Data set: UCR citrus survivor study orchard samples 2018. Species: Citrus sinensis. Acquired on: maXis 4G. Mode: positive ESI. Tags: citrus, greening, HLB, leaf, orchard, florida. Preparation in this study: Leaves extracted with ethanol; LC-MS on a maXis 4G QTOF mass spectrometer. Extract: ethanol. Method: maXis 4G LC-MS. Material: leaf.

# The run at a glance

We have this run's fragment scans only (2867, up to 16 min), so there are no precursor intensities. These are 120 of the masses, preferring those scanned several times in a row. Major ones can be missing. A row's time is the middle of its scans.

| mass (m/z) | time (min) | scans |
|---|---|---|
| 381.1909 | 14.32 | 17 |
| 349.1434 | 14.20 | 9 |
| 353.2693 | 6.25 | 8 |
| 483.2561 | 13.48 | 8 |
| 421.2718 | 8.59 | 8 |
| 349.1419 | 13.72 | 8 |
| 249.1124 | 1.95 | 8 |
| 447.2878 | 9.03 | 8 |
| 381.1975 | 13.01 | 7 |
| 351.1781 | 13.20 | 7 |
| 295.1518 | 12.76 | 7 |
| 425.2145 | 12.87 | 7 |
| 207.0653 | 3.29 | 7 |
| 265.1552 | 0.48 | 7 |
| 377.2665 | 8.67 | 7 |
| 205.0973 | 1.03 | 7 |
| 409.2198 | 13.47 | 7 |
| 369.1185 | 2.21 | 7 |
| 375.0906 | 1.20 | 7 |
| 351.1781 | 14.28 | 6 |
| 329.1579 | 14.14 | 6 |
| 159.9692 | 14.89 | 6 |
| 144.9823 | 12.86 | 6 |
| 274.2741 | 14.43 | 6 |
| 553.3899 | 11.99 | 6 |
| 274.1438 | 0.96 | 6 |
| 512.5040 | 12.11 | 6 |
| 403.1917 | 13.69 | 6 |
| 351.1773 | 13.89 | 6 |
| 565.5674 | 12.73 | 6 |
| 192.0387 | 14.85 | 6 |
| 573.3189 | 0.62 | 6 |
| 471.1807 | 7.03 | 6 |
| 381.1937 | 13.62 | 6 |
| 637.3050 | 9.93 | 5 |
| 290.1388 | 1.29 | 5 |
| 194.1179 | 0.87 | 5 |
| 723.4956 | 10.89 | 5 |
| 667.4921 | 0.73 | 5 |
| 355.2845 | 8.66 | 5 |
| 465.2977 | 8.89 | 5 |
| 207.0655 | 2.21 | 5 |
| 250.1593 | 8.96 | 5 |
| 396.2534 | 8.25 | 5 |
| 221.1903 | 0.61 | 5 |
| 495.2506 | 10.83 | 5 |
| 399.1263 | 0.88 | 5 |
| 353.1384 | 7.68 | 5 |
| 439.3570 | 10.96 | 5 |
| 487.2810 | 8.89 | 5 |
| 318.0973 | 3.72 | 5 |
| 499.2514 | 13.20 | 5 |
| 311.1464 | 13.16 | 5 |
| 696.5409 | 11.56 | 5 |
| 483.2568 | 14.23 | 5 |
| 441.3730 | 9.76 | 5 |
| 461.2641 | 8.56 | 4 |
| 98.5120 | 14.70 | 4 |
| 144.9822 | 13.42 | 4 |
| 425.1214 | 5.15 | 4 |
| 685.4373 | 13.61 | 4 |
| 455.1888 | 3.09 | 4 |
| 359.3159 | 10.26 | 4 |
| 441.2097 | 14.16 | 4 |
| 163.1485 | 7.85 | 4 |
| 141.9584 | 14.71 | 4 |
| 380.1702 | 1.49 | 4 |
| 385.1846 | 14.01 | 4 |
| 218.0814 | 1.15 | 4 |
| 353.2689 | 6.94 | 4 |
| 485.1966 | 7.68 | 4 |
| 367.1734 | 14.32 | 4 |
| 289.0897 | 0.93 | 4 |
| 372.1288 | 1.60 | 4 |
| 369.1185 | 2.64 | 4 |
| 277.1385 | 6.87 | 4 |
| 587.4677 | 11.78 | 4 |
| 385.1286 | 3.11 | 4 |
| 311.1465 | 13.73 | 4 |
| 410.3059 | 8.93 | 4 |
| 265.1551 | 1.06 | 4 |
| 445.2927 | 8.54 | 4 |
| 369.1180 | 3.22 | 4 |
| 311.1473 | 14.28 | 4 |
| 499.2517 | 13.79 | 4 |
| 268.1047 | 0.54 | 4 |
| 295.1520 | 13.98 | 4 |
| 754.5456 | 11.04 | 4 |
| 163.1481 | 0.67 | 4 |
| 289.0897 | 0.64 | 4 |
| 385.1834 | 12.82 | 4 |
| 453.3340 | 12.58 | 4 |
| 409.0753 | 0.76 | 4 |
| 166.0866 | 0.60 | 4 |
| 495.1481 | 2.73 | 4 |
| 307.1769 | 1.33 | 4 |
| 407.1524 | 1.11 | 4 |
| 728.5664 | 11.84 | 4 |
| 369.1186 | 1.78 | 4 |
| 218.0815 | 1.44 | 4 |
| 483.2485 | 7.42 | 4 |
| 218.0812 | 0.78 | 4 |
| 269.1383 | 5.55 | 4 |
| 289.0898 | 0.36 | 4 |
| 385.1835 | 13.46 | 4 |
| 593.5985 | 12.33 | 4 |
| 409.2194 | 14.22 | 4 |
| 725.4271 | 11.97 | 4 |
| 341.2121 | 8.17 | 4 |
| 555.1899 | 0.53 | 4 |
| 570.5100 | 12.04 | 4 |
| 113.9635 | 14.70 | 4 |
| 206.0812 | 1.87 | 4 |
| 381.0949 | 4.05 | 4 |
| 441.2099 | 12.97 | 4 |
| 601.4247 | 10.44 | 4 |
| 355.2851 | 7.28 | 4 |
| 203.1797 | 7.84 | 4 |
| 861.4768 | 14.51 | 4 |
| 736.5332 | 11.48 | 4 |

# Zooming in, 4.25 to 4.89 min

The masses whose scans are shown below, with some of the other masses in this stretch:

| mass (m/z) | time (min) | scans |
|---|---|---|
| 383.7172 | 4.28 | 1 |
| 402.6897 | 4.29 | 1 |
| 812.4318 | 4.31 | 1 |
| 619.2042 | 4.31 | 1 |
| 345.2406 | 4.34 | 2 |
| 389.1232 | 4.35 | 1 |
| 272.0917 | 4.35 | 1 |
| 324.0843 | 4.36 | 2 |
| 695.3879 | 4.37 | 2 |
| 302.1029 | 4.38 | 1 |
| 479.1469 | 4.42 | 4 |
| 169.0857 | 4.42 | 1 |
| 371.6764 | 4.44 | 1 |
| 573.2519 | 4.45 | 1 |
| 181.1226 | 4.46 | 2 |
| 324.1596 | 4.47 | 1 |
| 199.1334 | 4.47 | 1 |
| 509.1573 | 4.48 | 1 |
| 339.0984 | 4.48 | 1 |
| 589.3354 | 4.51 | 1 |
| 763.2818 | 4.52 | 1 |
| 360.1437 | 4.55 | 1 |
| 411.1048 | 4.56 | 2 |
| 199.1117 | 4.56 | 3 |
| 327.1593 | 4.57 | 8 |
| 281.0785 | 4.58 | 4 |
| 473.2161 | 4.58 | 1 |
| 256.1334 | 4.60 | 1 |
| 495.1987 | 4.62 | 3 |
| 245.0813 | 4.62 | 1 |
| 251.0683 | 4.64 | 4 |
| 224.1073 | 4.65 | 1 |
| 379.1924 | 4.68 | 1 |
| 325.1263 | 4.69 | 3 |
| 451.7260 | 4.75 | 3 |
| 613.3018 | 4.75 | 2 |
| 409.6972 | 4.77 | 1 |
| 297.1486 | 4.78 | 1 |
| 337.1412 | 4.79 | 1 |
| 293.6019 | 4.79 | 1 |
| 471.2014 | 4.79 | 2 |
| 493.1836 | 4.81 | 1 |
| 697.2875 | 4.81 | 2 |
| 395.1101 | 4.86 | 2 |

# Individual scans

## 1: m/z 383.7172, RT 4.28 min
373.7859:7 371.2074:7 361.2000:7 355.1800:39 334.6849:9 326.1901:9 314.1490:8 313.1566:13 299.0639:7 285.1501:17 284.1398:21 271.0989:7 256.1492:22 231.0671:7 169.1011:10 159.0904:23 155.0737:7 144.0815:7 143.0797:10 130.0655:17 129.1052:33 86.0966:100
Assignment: By mass alone: 169.1011 C13H13+, 130.0655 C9H8N+, 86.0966 C5H12N+.

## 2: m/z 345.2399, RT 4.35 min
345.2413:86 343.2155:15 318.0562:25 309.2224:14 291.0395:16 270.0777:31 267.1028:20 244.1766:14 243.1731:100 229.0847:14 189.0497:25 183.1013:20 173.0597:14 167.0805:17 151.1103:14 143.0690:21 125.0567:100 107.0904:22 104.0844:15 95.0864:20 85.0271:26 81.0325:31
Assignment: Best ion formula, uncertain: C20H34NaO3+.

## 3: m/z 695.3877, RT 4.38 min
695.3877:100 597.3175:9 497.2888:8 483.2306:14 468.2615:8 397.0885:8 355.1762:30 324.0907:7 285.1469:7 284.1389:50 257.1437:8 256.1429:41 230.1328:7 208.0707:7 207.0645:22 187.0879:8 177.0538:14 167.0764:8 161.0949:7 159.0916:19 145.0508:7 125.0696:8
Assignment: Best ion formula, uncertain: C35H51N8O7+.
Fragment ions: 695.3877: C35H51N8O7+ (precursor); 597.3175: C34H41N6O4+; 483.2306: C19H31N8O7+; 468.2615: C25H34N5O4+; 397.0885: C17H13N6O6+; 284.1389: C16H18N3O2+; 256.1429: C13H16N6+•; 207.0645: C11H11O4+; 177.0538: C10H9O3+; 161.0949: C9H11N3+•; 159.0916: C10H11N2+; 145.0508: C7H5N4+

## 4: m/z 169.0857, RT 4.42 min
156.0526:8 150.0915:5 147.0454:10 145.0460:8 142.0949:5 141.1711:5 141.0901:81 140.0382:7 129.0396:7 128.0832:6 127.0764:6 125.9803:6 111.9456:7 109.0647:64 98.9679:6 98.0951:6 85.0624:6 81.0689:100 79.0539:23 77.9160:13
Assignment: The ion is C9H13O3+. This scan alone may not settle the call.
Fragment ions: 141.0901: C8H13O2+ (CO lost); 109.0647: C7H9O+ (C2H4O2 lost); 81.0689: C6H9+ (C3H4O3 lost); 79.0539: C6H7+ (C3H6O3 lost)

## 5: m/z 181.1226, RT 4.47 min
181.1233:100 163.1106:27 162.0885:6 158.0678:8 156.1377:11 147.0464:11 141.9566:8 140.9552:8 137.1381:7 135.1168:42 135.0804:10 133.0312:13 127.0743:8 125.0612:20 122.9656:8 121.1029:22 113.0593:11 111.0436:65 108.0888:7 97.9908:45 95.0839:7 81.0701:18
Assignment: The ion is C11H17O2+.

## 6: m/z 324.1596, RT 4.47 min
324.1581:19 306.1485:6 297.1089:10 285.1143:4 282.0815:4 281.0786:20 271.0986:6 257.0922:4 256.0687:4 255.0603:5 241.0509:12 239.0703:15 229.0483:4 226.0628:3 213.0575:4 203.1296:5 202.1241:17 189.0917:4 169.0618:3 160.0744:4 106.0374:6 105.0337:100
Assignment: Best ion formula, uncertain: C20H22NO3+. This scan alone may not settle the call.
Fragment ions: 324.1581: C20H22NO3+ (precursor); 306.1485: C20H20NO2+ (H2O lost); 239.0703: C15H11O3+ (C5H11N lost); 105.0337: C7H5O+

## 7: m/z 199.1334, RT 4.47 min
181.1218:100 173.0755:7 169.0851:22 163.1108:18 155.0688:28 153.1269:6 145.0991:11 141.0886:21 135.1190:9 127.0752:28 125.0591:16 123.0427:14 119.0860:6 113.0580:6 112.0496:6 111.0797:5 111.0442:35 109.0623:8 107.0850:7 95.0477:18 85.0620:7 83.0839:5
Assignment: Likely formula C11H18O3 ([M+H]+, ion C11H19O3+). This scan alone may not settle the call.
Fragment ions: 181.1218: C11H17O2+ (H2O lost); 169.0851: C9H13O3+ (C2H6 lost); 163.1108: C11H15O+ (2 H2O lost); 153.1269: C10H17O+ (CH2O2 lost); 127.0752: C7H11O2+ (C4H8O lost); 125.0591: C7H9O2+ (C4H10O lost); 119.0860: C9H11+; 111.0797: C7H11O+ (C4H8O2 lost); 111.0442: C6H7O2+ (C5H12O lost); 107.0850: C8H11+ (C3H8O3 lost)

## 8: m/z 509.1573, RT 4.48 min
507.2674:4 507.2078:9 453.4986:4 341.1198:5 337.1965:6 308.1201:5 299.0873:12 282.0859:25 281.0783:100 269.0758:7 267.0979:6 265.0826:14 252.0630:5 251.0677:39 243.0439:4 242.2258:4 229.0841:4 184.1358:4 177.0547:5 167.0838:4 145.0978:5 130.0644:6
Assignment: Reads as metal adduct ion.

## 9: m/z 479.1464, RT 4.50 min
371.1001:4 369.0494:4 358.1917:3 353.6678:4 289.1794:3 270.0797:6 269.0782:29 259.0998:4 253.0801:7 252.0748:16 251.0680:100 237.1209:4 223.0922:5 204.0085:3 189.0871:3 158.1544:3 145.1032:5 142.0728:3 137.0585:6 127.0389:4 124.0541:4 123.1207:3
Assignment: Best ion formula, uncertain: C28H24NaO6+. This scan alone may not settle the call.
Fragment ions: 269.0782: C14H14NaO4+; 252.0748: C14H13NaO3+•; 251.0680: C14H12NaO3+

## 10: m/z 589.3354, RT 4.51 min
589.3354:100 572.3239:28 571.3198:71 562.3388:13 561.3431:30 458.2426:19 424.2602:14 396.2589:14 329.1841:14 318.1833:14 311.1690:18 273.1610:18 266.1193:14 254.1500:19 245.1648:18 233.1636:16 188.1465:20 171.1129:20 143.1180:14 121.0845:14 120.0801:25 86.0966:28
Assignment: Likely formula C29H44N6O7 ([M+H]+, ion C29H45N6O7+). Class: Carboxylic acids and derivatives.
Fragment ions: 589.3354: C29H45N6O7+ (precursor); 458.2426: C28H32N3O3+; 424.2602: C25H34N3O3+; 396.2589: C19H34N5O4+; 254.1500: C12H20N3O3+; 245.1648: C15H21N2O+; 233.1636: C12H19N5+•; 171.1129: C8H15N2O2+; 143.1180: C7H15N2O+; 120.0801: C8H10N+; 86.0966: C5H12N+

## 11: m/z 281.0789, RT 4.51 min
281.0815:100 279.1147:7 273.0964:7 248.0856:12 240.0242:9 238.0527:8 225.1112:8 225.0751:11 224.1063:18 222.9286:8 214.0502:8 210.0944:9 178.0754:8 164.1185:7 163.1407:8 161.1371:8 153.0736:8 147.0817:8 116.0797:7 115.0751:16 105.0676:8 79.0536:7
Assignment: By mass alone: 115.0751 C6H11O2+, 79.0536 C6H7+.

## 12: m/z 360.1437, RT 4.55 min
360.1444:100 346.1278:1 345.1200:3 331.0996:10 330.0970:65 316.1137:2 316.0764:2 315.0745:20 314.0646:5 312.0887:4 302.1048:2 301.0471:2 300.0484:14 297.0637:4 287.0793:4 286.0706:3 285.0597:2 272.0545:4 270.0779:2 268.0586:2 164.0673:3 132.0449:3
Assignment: Likely formula C19H21NO6 ([M+H]+, ion C19H22NO6+). Class: Quinolines and derivatives.
Fragment ions: 360.1444: C19H22NO6+ (precursor); 330.0970: C17H16NO6+ (C2H6 lost); 286.0706: C15H12NO5+ (C4H10O lost); 272.0545: C14H10NO5+ (C5H12O lost); 132.0449: C8H6NO+

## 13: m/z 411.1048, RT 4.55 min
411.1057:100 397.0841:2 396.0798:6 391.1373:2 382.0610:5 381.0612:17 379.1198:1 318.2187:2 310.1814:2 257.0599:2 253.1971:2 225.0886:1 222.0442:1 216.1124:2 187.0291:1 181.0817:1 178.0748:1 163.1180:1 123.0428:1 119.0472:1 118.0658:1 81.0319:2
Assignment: Likely formula C20H20O8 ([M+Na]+, ion C20H20NaO8+).

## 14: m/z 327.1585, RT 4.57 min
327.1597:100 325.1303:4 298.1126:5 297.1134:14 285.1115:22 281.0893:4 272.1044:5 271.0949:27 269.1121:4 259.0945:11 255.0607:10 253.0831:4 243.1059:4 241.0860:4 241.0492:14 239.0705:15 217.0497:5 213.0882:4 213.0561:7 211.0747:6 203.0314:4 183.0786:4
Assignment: The ion is C20H23O4+. This scan alone may not settle the call.

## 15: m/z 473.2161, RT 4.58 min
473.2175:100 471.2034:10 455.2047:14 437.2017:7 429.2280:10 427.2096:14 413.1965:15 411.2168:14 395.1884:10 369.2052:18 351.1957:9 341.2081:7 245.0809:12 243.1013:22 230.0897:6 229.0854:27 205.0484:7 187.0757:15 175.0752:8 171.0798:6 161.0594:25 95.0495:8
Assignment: Best ion formula, uncertain: C26H33O8+.
Possible structures for C26H32O8 [M+H]+ (probability): CC1(C)OC2CC(=O)OCC23C1CC(O)C1(C)C3CCC2(C)C(c3ccoc3)OC(=O)C3OC321, p=0.14; other, p=0.86
Fragment ions: 473.2175: C26H33O8+ (precursor); 455.2047: C26H31O7+ (H2O lost); 429.2280: C25H33O6+ (CO2 lost); 427.2096: C25H31O6+ (CH2O2 lost); 413.1965: C24H29O6+ (C2H4O2 lost); 411.2168: C25H31O5+ (CH2O3 lost); 369.2052: C23H29O4+; 351.1957: C23H27O3+; 245.0809: C14H13O4+; 243.1013: C15H15O3+; 229.0854: C14H13O3+; 187.0757: C12H11O2+; 175.0752: C11H11O2+; 171.0798: C12H11O+; 161.0594: C10H9O2+; 95.0495: C6H7O+

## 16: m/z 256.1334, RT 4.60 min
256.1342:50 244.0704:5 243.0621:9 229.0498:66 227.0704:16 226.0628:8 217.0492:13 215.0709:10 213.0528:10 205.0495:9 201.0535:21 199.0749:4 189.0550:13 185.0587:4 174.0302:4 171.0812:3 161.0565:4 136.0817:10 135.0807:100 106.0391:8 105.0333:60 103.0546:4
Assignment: The ion is C16H18NO2+. This scan alone may not settle the call.
Fragment ions: 256.1342: C16H18NO2+ (precursor); 185.0587: C12H9O2+ (C4H9N lost); 135.0807: C9H11O+; 105.0333: C7H5O+; 103.0546: C8H7+

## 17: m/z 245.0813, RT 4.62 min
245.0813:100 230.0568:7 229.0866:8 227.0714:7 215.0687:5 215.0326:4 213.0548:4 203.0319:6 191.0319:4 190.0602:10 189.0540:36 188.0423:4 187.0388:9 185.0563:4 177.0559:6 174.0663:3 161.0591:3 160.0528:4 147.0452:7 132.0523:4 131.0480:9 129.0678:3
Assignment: The ion is C14H13O4+. May be an in-source fragment.

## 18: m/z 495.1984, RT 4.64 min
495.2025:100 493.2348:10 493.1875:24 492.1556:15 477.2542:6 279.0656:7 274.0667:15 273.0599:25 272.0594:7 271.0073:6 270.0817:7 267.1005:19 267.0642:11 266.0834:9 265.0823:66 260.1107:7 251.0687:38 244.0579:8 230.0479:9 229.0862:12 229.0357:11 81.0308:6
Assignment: Not annotated.

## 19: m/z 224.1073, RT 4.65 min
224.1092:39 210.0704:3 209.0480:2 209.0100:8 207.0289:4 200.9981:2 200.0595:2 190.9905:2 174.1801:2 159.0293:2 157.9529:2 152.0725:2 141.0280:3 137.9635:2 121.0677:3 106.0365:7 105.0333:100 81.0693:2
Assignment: Best ion formula, uncertain: C15H14NO+.
Fragment ions: 224.1092: C15H14NO+ (precursor); 105.0333: C7H5O+

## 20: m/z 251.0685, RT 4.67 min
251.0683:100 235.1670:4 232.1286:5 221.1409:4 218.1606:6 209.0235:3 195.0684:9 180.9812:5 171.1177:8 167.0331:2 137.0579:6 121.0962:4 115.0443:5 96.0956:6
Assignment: The ion is C14H12NaO3+. This ion alone may not settle the call.

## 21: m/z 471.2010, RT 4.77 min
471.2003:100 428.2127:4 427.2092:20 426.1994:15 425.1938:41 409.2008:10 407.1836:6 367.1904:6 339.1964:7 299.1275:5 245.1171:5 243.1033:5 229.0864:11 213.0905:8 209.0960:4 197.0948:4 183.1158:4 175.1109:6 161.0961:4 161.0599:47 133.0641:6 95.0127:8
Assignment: Likely Limonin, CC1(C)OC2CC(=O)OCC23C1CC(=O)C1(C)C3CCC2(C)C(c3ccoc3)OC(=O)C3OC321 (C26H30O8, [M+H]+).
Possible structures for C26H30O8 [M+H]+ (probability): Limonin, CC1(C)OC2CC(=O)OCC23C1CC(=O)C1(C)C3CCC2(C)C(c3ccoc3)OC(=O)C3OC321, p=0.82; other, p=0.18
Fragment ions: 471.2003: C26H31O8+ (precursor); 425.1938: C25H29O6+ (CH2O2 lost); 409.2008: C25H29O5+ (CH2O3 lost); 407.1836: C25H27O5+ (CH2O2 + H2O lost); 367.1904: C23H27O4+; 339.1964: C22H27O3+; 299.1275: C18H19O4+; 245.1171: C15H17O3+; 229.0864: C14H13O3+; 213.0905: C14H13O2+; 209.0960: C15H13O+; 183.1158: C14H15+; 175.1109: C12H15O+; 161.0961: C11H13O+; 161.0599: C10H9O2+; 133.0641: C9H9O+; 95.0127: C5H3O2+

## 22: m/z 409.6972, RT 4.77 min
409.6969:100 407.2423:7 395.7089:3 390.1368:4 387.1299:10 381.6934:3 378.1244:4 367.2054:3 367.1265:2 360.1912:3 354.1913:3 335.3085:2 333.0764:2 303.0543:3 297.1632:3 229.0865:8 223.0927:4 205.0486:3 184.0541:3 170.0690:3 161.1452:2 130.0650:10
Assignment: By mass alone: 130.0650 C9H8N+.

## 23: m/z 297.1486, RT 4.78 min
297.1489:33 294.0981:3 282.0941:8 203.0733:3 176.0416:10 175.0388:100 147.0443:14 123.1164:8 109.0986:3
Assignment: The ion is C19H21O3+. This scan alone may not settle the call.
Fragment ions: 297.1489: C19H21O3+ (precursor); 175.0388: C10H7O3+; 147.0443: C9H7O2+; 123.1164: C9H15+

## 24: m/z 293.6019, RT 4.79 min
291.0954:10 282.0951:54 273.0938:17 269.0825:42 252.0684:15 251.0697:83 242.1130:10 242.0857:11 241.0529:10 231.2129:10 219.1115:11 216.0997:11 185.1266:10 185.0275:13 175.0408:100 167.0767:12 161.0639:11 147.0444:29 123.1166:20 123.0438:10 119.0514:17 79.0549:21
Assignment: By mass alone: 79.0549 C6H7+.

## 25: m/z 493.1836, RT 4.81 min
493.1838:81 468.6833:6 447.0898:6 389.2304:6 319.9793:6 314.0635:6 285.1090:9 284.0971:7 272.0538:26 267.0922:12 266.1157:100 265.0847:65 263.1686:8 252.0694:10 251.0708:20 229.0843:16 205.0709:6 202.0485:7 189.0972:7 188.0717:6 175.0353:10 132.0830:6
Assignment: Comes out with scan 21, and the two masses fit one molecule, C26H30O8, as [M+H]+ there and [M+Na]+ here. So this ion is probably C26H30NaO8+.
Possible structures for C26H30O8 [M+Na]+ (probability): bis(2,4-dimethoxyphenyl)-(3,4,5-trimethoxyphenyl)methanol, COc1ccc(C(O)(c2cc(OC)c(OC)c(OC)c2)c2ccc(OC)cc2OC)c(OC)c1, p=0.10; other, p=0.90
Fragment ions: 493.1838: C26H30NaO8+ (precursor); 285.1090: C15H18NaO4+; 266.1157: C14H18O5+•; 265.0847: C17H13O3+; 251.0708: C16H11O3+; 229.0843: C12H14NaO3+; 205.0709: C8H13O6+

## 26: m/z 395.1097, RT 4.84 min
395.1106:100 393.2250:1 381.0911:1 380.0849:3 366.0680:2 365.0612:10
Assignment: The ion is C20H20NaO7+.

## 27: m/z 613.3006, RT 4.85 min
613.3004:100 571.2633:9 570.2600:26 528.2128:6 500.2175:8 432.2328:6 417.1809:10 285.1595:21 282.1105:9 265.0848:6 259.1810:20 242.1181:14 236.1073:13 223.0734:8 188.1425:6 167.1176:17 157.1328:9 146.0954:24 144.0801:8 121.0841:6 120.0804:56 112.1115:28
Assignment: Likely formula C35H40N4O6 ([M+H]+, ion C35H41N4O6+). Class: Carboxylic acids and derivatives.
Fragment ions: 613.3004: C35H41N4O6+ (precursor); 570.2600: C33H36N3O6+ (C2H5N lost); 528.2128: C30H30N3O6+ (C5H11N lost); 500.2175: C29H30N3O5+; 432.2328: C31H30NO+; 417.1809: C25H25N2O4+; 285.1595: C17H21N2O2+; 259.1810: C16H23N2O+; 242.1181: C15H16NO2+; 236.1073: C16H14NO+; 223.0734: C13H9N3O+•; 188.1425: C13H18N+; 167.1176: C9H15N2O+; 157.1328: C8H17N2O+; 146.0954: C10H12N+; 144.0801: C10H10N+; 120.0804: C8H10N+; 112.1115: C7H14N+

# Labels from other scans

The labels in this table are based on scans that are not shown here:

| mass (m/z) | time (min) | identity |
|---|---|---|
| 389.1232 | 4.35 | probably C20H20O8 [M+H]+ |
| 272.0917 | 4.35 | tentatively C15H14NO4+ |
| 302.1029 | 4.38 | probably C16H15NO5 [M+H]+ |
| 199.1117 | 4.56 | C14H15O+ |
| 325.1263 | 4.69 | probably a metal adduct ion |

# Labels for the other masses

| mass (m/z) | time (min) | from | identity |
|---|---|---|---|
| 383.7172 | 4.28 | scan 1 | unknown |
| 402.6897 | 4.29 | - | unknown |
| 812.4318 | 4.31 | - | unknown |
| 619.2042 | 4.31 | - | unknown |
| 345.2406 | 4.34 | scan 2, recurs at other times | tentatively C20H34NaO3+ (perhaps background, or a peak's tail) |
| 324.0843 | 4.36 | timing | probably [M+Na]+ of the molecule that gives 302.1029 (C16H15NO5) |
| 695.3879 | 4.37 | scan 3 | tentatively C35H51N8O7+ |
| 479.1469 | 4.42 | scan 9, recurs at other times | tentatively C28H24NaO6+ (perhaps background, or a peak's tail) |
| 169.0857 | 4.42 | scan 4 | probably C9H13O3+ |
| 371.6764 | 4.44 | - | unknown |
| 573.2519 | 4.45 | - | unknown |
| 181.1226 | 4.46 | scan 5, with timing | probably [M+H-H2O]+ of the molecule that gives 199.1334 (C11H18O3) |
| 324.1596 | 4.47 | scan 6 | tentatively C20H22NO3+ |
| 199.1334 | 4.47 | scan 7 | probably C11H18O3 [M+H]+ |
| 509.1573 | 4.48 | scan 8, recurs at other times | probably a metal adduct ion (perhaps background, or a peak's tail) |
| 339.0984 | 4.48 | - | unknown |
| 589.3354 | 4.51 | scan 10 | probably C29H44N6O7 [M+H]+ |
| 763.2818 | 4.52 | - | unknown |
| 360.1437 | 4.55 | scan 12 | probably C19H21NO6 [M+H]+ |
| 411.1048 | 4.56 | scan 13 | probably C20H20O8 [M+Na]+ |
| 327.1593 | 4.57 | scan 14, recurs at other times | probably C20H23O4+ (perhaps background, or a peak's tail) |
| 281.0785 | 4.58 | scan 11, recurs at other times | unknown (perhaps background, or a peak's tail) |
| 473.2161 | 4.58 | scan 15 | tentatively C26H33O8+ |
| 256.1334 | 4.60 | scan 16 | probably C16H18NO2+ |
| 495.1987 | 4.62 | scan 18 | unknown |
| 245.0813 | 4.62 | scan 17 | probably C14H13O4+ |
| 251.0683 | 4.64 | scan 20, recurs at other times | probably C14H12NaO3+ (perhaps background, or a peak's tail) |
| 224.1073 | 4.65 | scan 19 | tentatively C15H14NO+ |
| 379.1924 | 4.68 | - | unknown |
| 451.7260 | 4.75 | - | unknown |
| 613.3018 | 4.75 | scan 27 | probably C35H40N4O6 [M+H]+ |
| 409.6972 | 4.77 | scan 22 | unknown |
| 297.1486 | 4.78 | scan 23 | probably C19H21O3+ |
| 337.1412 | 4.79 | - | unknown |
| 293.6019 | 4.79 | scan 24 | unknown |
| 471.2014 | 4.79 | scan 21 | likely Limonin, C26H30O8 [M+H]+ |
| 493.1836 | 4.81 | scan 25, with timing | probably [M+Na]+ of the molecule that gives 471.2014 (likely Limonin) |
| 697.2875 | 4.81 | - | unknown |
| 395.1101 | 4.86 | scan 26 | probably C20H20NaO7+ |

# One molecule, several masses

- At 4.38 min, 2 masses probably come from one molecule, C16H15NO5: 302.1029 [M+H]+ and 324.0843 [M+Na]+.
- At 4.47 min, 2 masses probably come from one molecule, C11H18O3: 199.1334 [M+H]+ and 181.1226 [M+H-H2O]+.
- At 4.79 min, 2 masses probably come from one molecule, likely Limonin (C26H30O8): 471.2014 [M+H]+ and 493.1836 [M+Na]+.